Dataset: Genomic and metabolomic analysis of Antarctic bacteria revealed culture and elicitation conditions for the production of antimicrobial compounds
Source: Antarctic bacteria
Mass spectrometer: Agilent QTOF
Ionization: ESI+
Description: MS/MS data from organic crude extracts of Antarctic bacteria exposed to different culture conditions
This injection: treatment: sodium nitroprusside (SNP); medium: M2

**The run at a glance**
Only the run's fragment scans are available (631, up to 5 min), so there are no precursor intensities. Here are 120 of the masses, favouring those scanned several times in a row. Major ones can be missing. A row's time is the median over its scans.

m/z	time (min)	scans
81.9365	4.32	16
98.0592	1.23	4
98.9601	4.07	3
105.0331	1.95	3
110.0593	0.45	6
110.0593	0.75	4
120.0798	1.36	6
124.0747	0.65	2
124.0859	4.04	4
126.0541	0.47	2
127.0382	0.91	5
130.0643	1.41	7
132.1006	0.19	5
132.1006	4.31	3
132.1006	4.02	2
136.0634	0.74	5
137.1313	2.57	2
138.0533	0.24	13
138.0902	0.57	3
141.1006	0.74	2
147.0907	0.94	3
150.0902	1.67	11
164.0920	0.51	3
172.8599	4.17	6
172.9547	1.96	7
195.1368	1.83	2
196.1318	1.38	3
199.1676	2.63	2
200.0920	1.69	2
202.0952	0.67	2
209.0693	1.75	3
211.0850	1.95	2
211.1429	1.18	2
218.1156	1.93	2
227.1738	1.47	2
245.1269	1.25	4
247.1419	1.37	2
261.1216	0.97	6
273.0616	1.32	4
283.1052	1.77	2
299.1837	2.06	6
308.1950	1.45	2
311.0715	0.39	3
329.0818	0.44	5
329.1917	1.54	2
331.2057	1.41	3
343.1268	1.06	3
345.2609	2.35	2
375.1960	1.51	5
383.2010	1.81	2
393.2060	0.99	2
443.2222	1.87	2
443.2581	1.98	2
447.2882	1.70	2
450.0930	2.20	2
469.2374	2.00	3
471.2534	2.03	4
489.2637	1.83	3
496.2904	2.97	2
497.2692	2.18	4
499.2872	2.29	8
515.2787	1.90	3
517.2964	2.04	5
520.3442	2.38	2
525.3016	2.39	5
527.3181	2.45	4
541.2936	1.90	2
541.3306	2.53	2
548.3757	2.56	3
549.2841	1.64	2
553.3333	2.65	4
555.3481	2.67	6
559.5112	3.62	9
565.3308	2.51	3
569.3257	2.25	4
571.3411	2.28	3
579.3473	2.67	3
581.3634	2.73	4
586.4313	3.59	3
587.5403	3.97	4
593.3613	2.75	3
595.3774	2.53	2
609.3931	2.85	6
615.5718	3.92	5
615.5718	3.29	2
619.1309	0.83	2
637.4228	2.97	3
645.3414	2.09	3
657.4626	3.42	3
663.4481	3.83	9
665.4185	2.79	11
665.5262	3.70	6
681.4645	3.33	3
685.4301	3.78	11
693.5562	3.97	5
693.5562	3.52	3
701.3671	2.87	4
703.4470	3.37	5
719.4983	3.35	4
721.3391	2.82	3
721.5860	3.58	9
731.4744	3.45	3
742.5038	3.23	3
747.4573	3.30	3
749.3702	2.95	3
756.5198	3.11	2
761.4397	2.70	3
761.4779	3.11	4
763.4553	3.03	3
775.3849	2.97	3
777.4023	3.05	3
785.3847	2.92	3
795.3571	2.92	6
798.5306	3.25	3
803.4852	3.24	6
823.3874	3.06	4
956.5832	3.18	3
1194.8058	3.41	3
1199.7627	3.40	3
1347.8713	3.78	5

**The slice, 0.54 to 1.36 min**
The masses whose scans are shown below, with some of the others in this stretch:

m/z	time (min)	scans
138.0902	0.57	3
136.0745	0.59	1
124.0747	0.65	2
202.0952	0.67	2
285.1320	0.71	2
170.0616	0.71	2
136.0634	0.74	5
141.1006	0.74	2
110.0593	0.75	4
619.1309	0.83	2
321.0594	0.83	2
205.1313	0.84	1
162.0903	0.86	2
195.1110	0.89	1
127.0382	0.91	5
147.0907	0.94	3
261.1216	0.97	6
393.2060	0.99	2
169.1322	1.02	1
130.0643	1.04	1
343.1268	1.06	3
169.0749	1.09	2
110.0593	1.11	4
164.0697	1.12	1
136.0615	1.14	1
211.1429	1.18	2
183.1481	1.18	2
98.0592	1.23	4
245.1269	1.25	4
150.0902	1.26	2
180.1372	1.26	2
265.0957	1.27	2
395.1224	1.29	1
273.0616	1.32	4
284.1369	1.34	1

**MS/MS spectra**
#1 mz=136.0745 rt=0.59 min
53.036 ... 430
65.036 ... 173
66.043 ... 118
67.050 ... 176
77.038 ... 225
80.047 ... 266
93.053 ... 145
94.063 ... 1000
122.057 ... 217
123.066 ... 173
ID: Ion formula C8H10NO+; adduct and structure open. A better scan would help confirm this. Much of the strong signal is not assigned to this ion.

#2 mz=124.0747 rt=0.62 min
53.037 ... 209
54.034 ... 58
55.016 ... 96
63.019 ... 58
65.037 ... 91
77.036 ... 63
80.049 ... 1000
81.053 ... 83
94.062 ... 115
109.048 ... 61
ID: Ion C7H10NO+, likely [M+H]+ of C7H9NO; structure open.
Annotated peaks: 80.049 C5H6N+ (loss of C2H4O); 55.016 C3H3O+ (loss of C4H7N); 54.034 C3H4N+ (loss of C4H6O); 53.037 C4H5+ (loss of C3H5NO)
Structure candidates for C7H9NO [M+H]+, most likely first: 3,5-dimethyl-3H-pyridin-4-one, CC1=CN=CC(C)C1=O: 18%; 2,3-dimethyl-3H-pyridin-4-one, CC1=NC=CC(=O)C1C: 13%; 2,4-dimethyl-2H-pyridin-3-one, CC1=CC=NC(C)C1=O: 12%; not listed: 57%

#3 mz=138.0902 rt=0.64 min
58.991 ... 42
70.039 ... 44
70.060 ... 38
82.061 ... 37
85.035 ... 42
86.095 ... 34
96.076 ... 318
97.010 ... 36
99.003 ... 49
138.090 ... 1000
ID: Tentative composition C8H12NO+.

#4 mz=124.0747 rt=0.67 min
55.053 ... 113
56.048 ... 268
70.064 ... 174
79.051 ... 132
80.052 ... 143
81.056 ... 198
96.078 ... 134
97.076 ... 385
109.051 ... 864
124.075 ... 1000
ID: Ion C7H10NO+, likely [M+H]+ of C7H9NO; structure open.
Annotated peaks: 124.075 C7H10NO+ precursor; 70.064 C4H8N+ (loss of C3H2O); 56.048 C3H6N+ (loss of C4H4O); 55.053 C4H7+ (loss of C3H3NO)
Structure candidates for C7H9NO [M+H]+, most likely first: 2-Amino-4-methylphenol, Cc1ccc(O)c(N)c1: 25%; o-Anisidine, COc1ccccc1N: 3%; not listed: 72%

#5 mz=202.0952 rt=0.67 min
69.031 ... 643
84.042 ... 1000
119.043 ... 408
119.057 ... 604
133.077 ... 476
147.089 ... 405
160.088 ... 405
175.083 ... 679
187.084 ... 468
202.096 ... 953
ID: Neutral losses: HCN to 175.083. Formula: undetermined. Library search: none.

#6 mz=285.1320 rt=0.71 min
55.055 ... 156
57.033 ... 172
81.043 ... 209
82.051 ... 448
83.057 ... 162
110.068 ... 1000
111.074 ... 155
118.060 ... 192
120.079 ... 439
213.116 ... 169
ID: Tentative composition C15H17N4O2+. Much of the strong signal is not assigned to this ion.

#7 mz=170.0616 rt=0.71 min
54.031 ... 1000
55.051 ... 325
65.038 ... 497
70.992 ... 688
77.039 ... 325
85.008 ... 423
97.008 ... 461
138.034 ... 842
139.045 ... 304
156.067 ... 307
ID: Tentative composition C8H12NOS+. A better scan would help confirm this. Much of the strong signal is not assigned to this ion.

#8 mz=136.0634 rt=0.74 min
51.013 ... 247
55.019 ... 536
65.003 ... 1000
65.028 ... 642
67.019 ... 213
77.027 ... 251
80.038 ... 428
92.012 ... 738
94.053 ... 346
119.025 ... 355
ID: Neutral losses: C2H2O to 94.053. Low-mass fragments fit 67.019 C4H3O+. Formula: undetermined. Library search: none.

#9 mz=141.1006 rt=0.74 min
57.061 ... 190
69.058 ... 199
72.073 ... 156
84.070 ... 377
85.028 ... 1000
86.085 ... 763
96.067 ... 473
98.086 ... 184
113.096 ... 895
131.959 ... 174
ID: Tentative composition C7H13N2O+. A better scan would help confirm this.

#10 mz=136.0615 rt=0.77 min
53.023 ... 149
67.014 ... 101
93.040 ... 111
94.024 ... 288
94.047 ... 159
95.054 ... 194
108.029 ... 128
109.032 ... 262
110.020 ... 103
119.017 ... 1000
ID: Ion formula C5H6N5+; adduct and structure open. A better scan would help confirm this. Much of the strong signal is not assigned to this ion.

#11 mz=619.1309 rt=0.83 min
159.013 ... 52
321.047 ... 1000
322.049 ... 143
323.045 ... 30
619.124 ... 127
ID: Candidate ion formulas, none certain: C25H33O14P2+, score 0.22. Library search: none.

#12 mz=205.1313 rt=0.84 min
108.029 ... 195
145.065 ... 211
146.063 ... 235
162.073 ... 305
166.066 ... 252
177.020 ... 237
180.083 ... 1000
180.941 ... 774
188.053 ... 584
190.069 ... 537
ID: Tentative composition C12H17N2O+. A better scan would help confirm this. Much of the strong signal is not assigned to this ion.

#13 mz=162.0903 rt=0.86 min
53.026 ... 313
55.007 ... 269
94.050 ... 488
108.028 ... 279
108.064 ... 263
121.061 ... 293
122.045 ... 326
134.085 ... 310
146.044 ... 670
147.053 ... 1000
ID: Tentative composition C10H12NO+. Much of the strong signal is not assigned to this ion.

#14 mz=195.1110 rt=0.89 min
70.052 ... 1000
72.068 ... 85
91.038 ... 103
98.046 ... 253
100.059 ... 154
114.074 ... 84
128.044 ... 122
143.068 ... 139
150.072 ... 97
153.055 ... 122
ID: Ion C10H15N2O2+, likely [M+H]+ of C10H14N2O2; structure open. A better scan would help confirm this.
Structure candidates for C10H14N2O2 [M+H]+, most likely first: O=C1C2CCCN2C(=O)C2CCCN12: 31%; not listed: 69%

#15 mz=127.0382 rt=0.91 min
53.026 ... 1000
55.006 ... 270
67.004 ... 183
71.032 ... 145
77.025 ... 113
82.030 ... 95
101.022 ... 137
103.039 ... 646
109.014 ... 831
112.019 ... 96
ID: Tentative composition C6H7O3+. A better scan would help confirm this.

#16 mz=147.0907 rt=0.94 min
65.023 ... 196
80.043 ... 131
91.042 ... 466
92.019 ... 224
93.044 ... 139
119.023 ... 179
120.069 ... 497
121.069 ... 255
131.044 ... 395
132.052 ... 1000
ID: Tentative composition C9H11N2+. A better scan would help confirm this.

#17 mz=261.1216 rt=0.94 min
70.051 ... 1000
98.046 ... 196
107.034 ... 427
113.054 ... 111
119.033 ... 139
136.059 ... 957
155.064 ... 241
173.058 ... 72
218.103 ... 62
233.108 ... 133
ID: Ion formula C14H17N2O3+; adduct and structure open. A better scan would help confirm this. Much of the strong signal is not assigned to this ion.

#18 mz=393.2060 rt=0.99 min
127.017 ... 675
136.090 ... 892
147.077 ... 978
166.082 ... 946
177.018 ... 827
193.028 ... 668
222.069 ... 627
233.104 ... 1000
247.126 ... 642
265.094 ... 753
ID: Tentative composition C16H34NaO9+. This ion alone may not settle the call. Much of the strong signal is not assigned to this ion.

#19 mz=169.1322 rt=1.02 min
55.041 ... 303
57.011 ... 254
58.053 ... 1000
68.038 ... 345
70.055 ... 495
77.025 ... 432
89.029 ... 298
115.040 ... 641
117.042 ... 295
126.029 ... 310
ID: Tentative composition C9H17N2O+. A better scan would help confirm this. Much of the strong signal is not assigned to this ion.

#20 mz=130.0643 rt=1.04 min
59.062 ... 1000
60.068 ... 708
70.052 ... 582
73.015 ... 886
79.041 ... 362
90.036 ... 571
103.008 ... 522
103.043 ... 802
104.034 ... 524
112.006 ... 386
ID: Ion formula C9H8N+; adduct and structure open. A better scan would help confirm this.

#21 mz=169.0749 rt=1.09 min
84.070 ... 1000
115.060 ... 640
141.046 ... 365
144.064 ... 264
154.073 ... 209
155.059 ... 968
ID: Ion formula C11H9N2+; adduct and structure open. A better scan would help confirm this.

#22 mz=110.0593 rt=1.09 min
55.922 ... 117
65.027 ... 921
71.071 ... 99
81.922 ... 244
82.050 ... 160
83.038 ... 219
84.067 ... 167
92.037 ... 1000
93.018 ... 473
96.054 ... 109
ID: Tentative composition C6H8NO+.

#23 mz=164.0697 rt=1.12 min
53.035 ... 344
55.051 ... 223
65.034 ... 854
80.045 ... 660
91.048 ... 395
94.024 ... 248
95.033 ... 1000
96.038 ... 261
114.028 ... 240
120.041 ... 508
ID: Tentative composition C9H10NO2+. Much of the strong signal is not assigned to this ion.

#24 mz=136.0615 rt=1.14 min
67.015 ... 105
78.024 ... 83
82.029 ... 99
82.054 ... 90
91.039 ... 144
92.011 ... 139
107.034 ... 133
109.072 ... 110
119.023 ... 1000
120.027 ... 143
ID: Tentative composition C5H6N5+. A better scan would help confirm this.

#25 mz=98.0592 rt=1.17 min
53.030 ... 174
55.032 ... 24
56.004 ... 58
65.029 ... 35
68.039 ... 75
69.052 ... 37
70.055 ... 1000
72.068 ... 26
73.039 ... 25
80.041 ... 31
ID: Ion formula C5H8NO+; adduct and structure open. A better scan would help confirm this. Much of the strong signal is not assigned to this ion.

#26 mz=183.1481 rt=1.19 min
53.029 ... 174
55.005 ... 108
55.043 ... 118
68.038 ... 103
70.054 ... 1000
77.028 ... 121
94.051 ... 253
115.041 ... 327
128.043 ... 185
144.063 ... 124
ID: Tentative composition C10H19N2O+. A better scan would help confirm this. Much of the strong signal is not assigned to this ion.

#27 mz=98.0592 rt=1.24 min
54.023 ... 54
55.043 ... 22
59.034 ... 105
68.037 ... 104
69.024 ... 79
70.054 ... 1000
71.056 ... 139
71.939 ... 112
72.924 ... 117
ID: Tentative composition C5H8NO+. A better scan would help confirm this. Much of the strong signal is not assigned to this ion.

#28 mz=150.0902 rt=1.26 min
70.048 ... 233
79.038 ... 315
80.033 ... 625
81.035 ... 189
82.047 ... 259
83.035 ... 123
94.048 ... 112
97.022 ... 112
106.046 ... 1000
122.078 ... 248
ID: Tentative composition C9H12NO+. A better scan would help confirm this. Much of the strong signal is not assigned to this ion.

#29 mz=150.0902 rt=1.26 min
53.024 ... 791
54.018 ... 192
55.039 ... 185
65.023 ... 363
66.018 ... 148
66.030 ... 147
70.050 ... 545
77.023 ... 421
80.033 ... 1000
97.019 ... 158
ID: Tentative composition C9H12NO+. A better scan would help confirm this. Much of the strong signal is not assigned to this ion.

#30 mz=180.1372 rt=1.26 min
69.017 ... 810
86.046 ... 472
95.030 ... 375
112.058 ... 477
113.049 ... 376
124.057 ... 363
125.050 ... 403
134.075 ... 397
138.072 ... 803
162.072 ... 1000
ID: Tentative composition C11H18NO+. A better scan would help confirm this.

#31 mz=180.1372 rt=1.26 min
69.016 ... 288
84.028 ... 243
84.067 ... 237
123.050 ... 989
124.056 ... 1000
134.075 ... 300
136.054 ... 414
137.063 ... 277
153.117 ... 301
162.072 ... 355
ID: Tentative composition C11H18NO+. A better scan would help confirm this. Much of the strong signal is not assigned to this ion.

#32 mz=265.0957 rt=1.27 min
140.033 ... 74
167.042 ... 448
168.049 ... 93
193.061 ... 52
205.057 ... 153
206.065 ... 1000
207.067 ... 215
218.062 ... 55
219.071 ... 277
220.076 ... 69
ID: Ion formula C16H13N2O2+; adduct and structure open. A better scan would help confirm this. Much of the strong signal is not assigned to this ion.

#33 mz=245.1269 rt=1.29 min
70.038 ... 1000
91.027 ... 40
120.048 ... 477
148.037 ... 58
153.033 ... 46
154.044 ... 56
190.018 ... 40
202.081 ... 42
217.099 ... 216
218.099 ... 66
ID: Tentative composition C14H17N2O2+. A better scan would help confirm this.

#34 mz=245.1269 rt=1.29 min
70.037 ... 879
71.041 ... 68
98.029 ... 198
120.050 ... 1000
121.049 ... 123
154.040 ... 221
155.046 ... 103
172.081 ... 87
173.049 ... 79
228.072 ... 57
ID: Tentative composition C14H17N2O2+. A better scan would help confirm this. Much of the strong signal is not assigned to this ion.

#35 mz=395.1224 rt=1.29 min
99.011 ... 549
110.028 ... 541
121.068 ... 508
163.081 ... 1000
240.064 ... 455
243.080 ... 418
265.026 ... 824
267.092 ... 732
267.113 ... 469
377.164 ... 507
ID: Candidate ion formulas, none certain: C19H18F3N2O4+, score 0.18. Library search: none.

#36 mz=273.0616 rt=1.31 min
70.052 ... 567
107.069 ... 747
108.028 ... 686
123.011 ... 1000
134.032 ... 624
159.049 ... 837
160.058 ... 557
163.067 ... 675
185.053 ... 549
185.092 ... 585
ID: Low-mass fragments fit 107.069 C4H11O3+. Formula: undetermined. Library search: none.

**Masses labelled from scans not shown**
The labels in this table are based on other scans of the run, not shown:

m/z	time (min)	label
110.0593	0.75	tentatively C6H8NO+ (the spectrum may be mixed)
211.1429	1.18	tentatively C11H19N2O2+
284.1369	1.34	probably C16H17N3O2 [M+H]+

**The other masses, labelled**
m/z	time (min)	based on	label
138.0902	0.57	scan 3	tentatively C8H12NO+
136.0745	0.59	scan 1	probably C8H10NO+ (the spectrum may be mixed)
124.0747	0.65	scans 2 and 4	probably C7H9NO [M+H]+
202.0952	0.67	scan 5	unknown
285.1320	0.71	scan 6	tentatively C15H17N4O2+ (the spectrum may be mixed)
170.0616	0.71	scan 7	tentatively C8H12NOS+ (the spectrum may be mixed)
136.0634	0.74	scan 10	probably C5H6N5+ (the spectrum may be mixed)
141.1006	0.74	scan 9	tentatively C7H13N2O+
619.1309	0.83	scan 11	unknown
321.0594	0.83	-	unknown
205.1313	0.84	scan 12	tentatively C12H17N2O+ (the spectrum may be mixed)
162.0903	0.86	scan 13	tentatively C10H12NO+ (the spectrum may be mixed)
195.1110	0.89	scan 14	probably C10H14N2O2 [M+H]+
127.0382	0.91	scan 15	tentatively C6H7O3+
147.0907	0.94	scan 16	tentatively C9H11N2+
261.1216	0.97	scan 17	probably C14H17N2O3+ (the spectrum may be mixed)
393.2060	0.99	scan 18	tentatively C16H34NaO9+ (the spectrum may be mixed)
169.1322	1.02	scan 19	tentatively C9H17N2O+ (the spectrum may be mixed)
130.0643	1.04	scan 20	probably C9H8N+
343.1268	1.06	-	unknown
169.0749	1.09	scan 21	probably C11H9N2+
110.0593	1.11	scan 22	tentatively C6H8NO+
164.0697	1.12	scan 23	tentatively C9H10NO2+ (the spectrum may be mixed)
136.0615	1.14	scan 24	tentatively C5H6N5+
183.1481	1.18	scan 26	tentatively C10H19N2O+ (the spectrum may be mixed)
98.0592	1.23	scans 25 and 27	probably C5H8NO+ (the spectrum may be mixed)
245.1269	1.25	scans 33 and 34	tentatively C14H17N2O2+
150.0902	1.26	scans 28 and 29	tentatively C9H12NO+ (the spectrum may be mixed)
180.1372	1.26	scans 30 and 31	tentatively C11H18NO+
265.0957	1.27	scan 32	probably C16H13N2O2+ (the spectrum may be mixed)
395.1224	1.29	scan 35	unknown
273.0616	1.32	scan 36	unknown